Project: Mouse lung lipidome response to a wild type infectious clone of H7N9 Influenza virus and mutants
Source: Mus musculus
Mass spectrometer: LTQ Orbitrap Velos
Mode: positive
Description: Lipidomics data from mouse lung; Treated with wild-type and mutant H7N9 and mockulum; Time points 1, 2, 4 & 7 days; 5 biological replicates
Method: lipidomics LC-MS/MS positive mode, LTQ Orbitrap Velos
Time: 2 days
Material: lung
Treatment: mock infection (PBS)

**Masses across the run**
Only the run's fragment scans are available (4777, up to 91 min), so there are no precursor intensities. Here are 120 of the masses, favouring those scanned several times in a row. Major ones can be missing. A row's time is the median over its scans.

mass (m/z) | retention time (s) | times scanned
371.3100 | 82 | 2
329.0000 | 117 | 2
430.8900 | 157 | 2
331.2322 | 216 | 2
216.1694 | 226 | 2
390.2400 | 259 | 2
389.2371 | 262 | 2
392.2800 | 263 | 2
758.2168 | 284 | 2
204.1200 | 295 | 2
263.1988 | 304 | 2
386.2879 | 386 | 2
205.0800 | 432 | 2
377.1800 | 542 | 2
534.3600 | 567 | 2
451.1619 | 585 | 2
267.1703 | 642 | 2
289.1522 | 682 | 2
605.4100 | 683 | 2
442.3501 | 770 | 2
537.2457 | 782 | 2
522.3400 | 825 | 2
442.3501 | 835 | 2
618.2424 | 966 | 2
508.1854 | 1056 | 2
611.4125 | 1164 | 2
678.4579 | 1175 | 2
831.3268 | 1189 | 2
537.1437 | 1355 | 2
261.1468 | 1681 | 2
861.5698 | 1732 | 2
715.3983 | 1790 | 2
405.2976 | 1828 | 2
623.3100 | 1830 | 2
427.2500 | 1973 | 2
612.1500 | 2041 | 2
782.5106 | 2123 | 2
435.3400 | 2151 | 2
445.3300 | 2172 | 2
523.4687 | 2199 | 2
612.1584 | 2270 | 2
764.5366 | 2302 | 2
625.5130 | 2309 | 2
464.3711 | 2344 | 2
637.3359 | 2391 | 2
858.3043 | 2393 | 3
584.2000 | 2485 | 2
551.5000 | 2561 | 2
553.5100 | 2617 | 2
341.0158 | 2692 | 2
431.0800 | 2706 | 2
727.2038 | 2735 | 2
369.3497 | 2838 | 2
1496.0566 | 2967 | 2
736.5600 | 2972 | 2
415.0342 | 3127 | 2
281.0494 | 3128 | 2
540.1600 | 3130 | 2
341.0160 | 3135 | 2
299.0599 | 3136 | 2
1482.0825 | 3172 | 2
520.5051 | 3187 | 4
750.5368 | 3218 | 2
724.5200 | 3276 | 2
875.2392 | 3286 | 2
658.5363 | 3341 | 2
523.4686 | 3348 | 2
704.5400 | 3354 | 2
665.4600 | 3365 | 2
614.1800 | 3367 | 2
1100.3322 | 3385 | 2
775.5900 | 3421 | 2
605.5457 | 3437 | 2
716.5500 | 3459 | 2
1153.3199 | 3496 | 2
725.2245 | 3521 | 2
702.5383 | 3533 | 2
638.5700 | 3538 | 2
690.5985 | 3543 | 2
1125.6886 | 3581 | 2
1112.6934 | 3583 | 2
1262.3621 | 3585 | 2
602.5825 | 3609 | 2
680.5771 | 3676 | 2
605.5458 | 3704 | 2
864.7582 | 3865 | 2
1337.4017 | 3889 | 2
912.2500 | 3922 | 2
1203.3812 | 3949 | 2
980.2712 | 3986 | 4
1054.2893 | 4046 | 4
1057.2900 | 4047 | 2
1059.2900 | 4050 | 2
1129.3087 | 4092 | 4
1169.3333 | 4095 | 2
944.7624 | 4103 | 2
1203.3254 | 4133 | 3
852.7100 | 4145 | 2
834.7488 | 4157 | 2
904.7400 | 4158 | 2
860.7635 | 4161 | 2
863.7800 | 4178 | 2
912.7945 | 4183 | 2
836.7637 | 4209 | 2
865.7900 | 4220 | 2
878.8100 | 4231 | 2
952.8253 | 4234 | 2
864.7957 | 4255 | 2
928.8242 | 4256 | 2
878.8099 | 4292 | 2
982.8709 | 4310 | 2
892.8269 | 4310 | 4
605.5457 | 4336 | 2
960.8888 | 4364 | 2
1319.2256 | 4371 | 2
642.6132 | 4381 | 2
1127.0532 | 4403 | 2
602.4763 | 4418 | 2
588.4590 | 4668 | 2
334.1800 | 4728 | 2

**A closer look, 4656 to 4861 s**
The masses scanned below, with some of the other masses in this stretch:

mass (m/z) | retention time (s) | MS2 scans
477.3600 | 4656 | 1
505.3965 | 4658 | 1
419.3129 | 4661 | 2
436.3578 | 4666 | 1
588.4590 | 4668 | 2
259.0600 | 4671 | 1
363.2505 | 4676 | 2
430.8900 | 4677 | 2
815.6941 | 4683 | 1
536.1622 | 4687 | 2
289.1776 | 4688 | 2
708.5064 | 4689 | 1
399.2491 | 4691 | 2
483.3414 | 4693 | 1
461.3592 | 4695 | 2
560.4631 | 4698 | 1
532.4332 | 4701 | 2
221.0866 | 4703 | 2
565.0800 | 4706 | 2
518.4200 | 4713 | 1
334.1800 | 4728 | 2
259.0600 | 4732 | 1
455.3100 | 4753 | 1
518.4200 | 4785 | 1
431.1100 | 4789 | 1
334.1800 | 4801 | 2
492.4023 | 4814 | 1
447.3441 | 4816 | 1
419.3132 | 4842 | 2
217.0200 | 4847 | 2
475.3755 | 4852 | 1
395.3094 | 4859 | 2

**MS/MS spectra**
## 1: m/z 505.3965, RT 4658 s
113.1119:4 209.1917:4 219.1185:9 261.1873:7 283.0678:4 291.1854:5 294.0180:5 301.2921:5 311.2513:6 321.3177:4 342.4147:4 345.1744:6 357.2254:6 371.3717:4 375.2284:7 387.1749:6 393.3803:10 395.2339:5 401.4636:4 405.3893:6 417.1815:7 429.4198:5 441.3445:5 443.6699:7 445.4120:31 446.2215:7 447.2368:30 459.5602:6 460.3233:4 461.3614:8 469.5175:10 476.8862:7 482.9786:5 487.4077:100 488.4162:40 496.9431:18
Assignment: Tentative composition C30H53N2O4+. A better scan would help confirm this. Much of the strong signal is not assigned to this ion.

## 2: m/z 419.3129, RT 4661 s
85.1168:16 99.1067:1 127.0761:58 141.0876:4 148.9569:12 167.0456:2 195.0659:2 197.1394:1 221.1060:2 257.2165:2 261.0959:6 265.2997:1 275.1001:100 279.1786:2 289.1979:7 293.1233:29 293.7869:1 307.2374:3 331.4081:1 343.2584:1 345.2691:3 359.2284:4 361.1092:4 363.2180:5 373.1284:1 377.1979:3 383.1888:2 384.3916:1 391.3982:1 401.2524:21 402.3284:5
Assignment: Ion formula C26H43O4+; adduct and structure open. A better scan would help confirm this. Much of the strong signal is not assigned to this ion.

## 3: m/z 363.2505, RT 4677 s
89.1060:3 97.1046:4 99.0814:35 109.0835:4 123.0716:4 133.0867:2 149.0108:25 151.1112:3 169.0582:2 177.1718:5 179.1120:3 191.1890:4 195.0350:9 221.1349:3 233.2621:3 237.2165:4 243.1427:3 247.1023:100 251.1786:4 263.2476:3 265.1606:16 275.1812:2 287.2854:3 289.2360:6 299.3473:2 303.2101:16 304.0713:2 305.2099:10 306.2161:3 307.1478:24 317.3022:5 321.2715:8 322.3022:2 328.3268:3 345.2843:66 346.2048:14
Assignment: Tentative composition C22H35O4+. Much of the strong signal is not assigned to this ion.

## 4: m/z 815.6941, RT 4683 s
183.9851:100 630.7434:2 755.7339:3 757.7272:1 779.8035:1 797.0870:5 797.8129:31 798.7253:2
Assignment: Tentative composition C47H96N2O6P+. A better scan would help confirm this. Much of the strong signal is not assigned to this ion.

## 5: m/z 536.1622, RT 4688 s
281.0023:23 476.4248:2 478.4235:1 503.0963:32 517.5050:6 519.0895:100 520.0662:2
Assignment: Reads as siloxane background ion. A better scan would help confirm this.

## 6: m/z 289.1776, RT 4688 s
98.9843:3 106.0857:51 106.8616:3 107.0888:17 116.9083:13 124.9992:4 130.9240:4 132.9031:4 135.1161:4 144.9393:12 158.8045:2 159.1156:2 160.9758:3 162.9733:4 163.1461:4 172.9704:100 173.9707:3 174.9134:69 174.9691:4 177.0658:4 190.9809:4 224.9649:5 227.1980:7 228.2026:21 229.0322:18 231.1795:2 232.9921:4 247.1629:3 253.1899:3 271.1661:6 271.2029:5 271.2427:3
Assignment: Tentative composition C18H25O3+. The call may need more than this one scan. Much of the strong signal is not assigned to this ion.

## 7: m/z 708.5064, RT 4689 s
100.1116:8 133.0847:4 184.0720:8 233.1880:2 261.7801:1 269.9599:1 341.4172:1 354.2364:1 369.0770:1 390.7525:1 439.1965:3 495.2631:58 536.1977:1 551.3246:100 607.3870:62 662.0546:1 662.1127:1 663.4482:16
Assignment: Low-mass fragments fit 100.1116 C6H14N+. Candidate ion formulas, none certain: C44H71NO4P+, score 0.19. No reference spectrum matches.

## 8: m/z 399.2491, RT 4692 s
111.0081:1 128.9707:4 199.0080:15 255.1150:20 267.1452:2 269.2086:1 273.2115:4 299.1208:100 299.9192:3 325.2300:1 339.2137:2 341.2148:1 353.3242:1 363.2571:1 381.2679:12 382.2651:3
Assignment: Tentative composition C18H40O7P+. A better scan would help confirm this. Much of the strong signal is not assigned to this ion.

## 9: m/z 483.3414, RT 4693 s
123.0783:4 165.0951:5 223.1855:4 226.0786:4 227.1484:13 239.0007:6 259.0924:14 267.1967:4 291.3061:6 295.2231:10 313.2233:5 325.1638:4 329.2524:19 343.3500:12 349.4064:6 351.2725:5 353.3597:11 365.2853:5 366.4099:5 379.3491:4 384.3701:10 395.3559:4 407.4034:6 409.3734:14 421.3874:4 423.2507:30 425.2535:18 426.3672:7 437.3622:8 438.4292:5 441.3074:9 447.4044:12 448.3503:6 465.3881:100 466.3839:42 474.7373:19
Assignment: Ion formula C29H48NaO4+; adduct and structure open. Another ion of the same compound would help confirm this.

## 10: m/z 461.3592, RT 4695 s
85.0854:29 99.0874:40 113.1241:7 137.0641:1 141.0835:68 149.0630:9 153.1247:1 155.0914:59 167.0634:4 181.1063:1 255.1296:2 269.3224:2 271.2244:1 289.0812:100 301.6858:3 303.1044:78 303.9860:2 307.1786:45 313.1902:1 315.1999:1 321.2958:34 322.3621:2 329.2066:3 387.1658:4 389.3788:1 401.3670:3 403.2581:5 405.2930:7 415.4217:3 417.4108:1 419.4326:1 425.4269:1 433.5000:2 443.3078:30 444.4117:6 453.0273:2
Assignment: Ion formula C29H49O4+; adduct and structure open. A better scan would help confirm this. Much of the strong signal is not assigned to this ion.

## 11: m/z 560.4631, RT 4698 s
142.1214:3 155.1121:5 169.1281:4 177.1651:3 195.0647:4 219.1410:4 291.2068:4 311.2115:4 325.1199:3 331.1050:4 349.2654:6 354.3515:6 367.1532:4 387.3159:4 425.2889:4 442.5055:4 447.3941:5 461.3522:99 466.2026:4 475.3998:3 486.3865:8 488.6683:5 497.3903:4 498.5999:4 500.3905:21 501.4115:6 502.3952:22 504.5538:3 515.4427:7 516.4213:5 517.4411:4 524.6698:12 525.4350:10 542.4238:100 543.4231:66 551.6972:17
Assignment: Tentative composition C35H62NO4+. A better scan would help confirm this.

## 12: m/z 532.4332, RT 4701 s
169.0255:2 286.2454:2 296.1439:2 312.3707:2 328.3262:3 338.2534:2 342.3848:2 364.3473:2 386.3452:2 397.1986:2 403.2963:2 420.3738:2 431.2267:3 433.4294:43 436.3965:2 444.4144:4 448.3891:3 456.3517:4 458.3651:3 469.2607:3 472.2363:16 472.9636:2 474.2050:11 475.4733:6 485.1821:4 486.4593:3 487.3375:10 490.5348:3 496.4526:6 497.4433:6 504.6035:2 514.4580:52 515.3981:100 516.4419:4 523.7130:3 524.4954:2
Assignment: Tentative composition C33H58NO4+. A better scan would help confirm this.

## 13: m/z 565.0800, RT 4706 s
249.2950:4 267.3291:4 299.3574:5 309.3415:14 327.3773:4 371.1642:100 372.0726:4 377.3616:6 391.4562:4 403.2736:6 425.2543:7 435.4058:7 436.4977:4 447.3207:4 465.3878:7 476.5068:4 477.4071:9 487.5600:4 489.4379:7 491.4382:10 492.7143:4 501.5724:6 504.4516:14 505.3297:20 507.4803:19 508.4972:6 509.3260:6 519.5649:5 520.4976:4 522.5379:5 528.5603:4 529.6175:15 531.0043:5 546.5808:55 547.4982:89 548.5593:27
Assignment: Tentative composition C16H27N2O16P2+.

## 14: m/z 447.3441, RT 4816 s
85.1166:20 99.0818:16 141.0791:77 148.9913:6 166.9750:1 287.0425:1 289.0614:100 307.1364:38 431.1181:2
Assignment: Tentative composition C28H47O4+. A better scan would help confirm this. Much of the strong signal is not assigned to this ion.

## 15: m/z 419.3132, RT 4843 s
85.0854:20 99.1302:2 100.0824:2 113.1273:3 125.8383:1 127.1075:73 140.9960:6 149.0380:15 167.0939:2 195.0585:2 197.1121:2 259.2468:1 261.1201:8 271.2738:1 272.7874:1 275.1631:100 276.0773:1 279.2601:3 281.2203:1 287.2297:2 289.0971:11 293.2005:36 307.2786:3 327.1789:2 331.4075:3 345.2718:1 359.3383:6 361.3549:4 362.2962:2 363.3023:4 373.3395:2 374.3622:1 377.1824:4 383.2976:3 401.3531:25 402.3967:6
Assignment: Tentative composition C26H43O4+.

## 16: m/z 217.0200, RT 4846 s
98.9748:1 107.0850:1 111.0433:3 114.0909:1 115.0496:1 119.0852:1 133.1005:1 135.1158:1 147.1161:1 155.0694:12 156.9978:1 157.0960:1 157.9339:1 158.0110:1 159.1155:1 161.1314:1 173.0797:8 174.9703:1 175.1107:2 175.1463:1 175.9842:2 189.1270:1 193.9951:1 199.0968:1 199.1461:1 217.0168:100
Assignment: No confident formula. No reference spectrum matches.

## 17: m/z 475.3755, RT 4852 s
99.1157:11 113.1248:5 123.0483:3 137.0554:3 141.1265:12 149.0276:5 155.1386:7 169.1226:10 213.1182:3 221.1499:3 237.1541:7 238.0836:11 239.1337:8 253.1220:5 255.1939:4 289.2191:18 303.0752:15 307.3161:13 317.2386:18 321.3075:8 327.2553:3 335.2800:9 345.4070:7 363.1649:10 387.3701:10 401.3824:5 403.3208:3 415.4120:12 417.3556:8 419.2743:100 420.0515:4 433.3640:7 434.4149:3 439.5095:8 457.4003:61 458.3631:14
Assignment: Low-mass fragments fit 141.1265 C9H17O+, 99.1157 C7H15+. No confident formula. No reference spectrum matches.

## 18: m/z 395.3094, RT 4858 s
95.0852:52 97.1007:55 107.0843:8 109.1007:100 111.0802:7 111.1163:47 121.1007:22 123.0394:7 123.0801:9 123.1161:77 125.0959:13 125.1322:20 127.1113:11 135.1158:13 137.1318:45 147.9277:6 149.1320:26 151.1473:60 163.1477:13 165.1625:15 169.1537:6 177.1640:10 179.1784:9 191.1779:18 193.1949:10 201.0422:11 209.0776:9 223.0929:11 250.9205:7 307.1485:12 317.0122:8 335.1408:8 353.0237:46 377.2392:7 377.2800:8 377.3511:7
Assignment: Low-mass fragments fit 165.1625 C12H21+, 163.1477 C12H19+, 151.1473 C11H19+, 149.1320 C11H17+, 137.1318 C10H17+, 135.1158 C10H15+, 127.1113 C8H15O+, 125.1322 C9H17+, 125.0959 C8H13O+, 123.1161 C9H15+, 123.0801 C8H11O+, 121.1007 C9H13+, 111.1163 C8H15+, 111.0802 C7H11O+, 109.1007 C8H13+, 107.0843 C8H11+, 97.1007 C7H13+, 95.0852 C7H11+. No confident formula. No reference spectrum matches.

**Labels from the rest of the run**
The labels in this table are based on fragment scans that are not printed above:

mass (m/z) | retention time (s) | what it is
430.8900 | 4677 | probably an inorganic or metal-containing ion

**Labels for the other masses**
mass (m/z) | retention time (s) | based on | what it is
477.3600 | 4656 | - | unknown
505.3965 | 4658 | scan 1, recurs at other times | tentatively C30H53N2O4+ (the spectrum may be mixed) (perhaps background, or a peak's tail)
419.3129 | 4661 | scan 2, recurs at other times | probably C26H43O4+ (the spectrum may be mixed) (perhaps background, or a peak's tail)
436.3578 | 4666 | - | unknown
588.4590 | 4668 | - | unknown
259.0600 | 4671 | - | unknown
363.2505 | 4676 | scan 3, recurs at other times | tentatively C22H35O4+ (the spectrum may be mixed) (perhaps background, or a peak's tail)
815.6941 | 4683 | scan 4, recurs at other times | tentatively C47H96N2O6P+ (the spectrum may be mixed) (perhaps background, or a peak's tail)
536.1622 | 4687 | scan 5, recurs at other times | probably a siloxane background ion (perhaps background, or a peak's tail)
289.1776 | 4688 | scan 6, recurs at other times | tentatively C18H25O3+ (the spectrum may be mixed) (perhaps background, or a peak's tail)
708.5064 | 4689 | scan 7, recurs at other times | unknown (perhaps background, or a peak's tail)
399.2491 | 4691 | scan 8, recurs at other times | tentatively C18H40O7P+ (the spectrum may be mixed) (perhaps background, or a peak's tail)
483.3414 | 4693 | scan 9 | probably C29H48NaO4+
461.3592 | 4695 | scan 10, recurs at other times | probably C29H49O4+ (the spectrum may be mixed) (perhaps background, or a peak's tail)
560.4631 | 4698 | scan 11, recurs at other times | tentatively C35H62NO4+ (perhaps background, or a peak's tail)
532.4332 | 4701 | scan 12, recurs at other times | tentatively C33H58NO4+ (perhaps background, or a peak's tail)
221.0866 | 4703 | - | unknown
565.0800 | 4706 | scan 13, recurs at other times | tentatively C16H27N2O16P2+ (perhaps background, or a peak's tail)
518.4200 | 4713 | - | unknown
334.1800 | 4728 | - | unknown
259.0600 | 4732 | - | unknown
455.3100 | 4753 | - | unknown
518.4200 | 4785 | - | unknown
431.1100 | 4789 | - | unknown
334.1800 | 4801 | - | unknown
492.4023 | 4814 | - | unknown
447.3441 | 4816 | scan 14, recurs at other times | tentatively C28H47O4+ (the spectrum may be mixed) (perhaps background, or a peak's tail)
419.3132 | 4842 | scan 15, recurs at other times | tentatively C26H43O4+ (perhaps background, or a peak's tail)
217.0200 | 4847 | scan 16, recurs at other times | unknown (perhaps background, or a peak's tail)
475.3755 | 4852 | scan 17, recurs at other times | unknown (perhaps background, or a peak's tail)
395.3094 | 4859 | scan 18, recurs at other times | unknown (perhaps background, or a peak's tail)